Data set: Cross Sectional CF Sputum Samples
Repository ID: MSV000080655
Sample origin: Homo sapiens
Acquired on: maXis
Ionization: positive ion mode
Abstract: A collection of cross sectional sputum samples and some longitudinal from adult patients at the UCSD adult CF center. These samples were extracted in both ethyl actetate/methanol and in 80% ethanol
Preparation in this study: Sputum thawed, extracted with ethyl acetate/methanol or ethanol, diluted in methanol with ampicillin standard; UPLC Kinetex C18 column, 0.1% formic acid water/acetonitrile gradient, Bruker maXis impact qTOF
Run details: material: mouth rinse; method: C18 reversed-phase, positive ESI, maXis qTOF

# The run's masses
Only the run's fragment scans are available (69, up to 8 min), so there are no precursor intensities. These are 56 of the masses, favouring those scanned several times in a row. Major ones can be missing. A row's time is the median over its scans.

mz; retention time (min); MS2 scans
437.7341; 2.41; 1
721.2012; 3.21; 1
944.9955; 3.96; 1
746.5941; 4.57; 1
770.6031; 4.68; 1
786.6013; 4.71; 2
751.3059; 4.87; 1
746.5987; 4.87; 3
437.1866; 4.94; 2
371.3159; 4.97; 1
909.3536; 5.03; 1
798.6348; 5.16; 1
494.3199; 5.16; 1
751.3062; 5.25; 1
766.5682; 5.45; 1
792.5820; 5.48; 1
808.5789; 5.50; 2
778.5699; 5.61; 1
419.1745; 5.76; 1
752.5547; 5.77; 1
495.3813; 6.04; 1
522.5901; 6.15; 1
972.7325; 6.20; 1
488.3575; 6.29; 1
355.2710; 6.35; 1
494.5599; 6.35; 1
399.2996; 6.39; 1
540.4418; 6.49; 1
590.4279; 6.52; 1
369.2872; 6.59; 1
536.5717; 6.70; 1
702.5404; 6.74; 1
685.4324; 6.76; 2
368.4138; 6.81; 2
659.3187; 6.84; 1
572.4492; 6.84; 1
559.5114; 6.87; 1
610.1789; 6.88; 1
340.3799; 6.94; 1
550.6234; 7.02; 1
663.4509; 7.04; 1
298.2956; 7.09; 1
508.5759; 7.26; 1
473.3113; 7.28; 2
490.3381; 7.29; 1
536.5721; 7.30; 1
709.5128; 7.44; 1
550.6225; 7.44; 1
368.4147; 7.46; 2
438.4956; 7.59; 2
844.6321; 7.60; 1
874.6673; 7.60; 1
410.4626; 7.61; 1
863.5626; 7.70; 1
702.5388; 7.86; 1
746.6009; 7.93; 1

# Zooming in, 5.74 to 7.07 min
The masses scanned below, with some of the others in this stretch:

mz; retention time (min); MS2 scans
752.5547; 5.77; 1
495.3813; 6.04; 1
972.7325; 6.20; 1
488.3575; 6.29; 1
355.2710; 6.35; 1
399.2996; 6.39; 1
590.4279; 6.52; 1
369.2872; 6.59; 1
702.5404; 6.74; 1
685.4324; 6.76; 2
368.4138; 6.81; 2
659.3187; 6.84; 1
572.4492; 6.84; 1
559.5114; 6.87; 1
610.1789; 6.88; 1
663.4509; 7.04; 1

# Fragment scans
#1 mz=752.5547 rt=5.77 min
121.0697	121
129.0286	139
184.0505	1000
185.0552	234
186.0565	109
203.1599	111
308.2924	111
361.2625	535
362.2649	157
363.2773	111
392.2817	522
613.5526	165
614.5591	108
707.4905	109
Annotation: Ion formula probably C43H79NO7P+. A better scan would help confirm this. Confidence 0.72.
Assigned peaks: 361.2625: C22H35NO3+•; 363.2773: C22H37NO3+•; 392.2817: C23H38NO4+; 613.5526: C41H73O3+ (loss of C2H6NO4P)

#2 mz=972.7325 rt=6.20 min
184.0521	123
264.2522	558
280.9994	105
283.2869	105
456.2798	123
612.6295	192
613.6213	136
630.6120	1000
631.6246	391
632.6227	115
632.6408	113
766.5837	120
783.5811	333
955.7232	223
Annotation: Ion formula probably C54H102NO13+.

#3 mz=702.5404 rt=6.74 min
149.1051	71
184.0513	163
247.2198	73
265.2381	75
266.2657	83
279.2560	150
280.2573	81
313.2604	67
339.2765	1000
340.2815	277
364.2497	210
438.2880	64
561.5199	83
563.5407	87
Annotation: A weak lead: PE O-34:2, C39H76NO7P, [M+H]+. Confidence 0.56.
Assigned peaks: 364.2497: C21H34NO4+; 561.5199: C37H69O3+ (loss of C2H8NO4P); 563.5407: C37H71O3+ (loss of C2H6NO4P)

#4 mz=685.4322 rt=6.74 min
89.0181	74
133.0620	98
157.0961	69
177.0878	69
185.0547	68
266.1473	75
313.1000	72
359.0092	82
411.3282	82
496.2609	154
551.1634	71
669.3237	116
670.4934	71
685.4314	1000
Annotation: Ion formula probably C42H63NaO4P+. Another ion of the same compound would help confirm this.

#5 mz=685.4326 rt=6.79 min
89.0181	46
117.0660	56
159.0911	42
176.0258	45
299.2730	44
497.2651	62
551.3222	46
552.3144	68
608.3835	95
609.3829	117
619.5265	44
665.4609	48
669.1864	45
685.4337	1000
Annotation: Ion formula probably C42H63NaO4P+. Another ion of the same compound would help confirm this.

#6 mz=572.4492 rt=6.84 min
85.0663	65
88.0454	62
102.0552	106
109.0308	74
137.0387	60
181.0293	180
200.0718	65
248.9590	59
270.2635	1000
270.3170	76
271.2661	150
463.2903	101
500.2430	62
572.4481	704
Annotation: Low-mass fragments fit 102.0552 C4H8NO2+.

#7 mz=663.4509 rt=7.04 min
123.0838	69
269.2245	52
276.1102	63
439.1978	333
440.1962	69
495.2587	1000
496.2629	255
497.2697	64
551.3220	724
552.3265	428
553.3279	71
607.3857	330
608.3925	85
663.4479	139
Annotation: The ion is C42H64O4P+. A better scan would help confirm this. Much of the strong signal is not assigned to this ion.

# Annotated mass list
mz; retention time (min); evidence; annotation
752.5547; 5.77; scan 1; tentatively C43H79NO7P+
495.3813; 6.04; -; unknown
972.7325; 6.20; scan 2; tentatively C54H102NO13+
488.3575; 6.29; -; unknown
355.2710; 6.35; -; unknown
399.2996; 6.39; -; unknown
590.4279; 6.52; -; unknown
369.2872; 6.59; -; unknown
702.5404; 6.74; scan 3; tentatively PE O-34:2, C39H76NO7P [M+H]+
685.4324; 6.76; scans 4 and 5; tentatively C42H63NaO4P+
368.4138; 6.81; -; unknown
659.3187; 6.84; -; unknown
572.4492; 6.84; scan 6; unknown
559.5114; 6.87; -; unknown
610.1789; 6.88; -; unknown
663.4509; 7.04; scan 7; probably C42H64O4P+ (the spectrum may be mixed)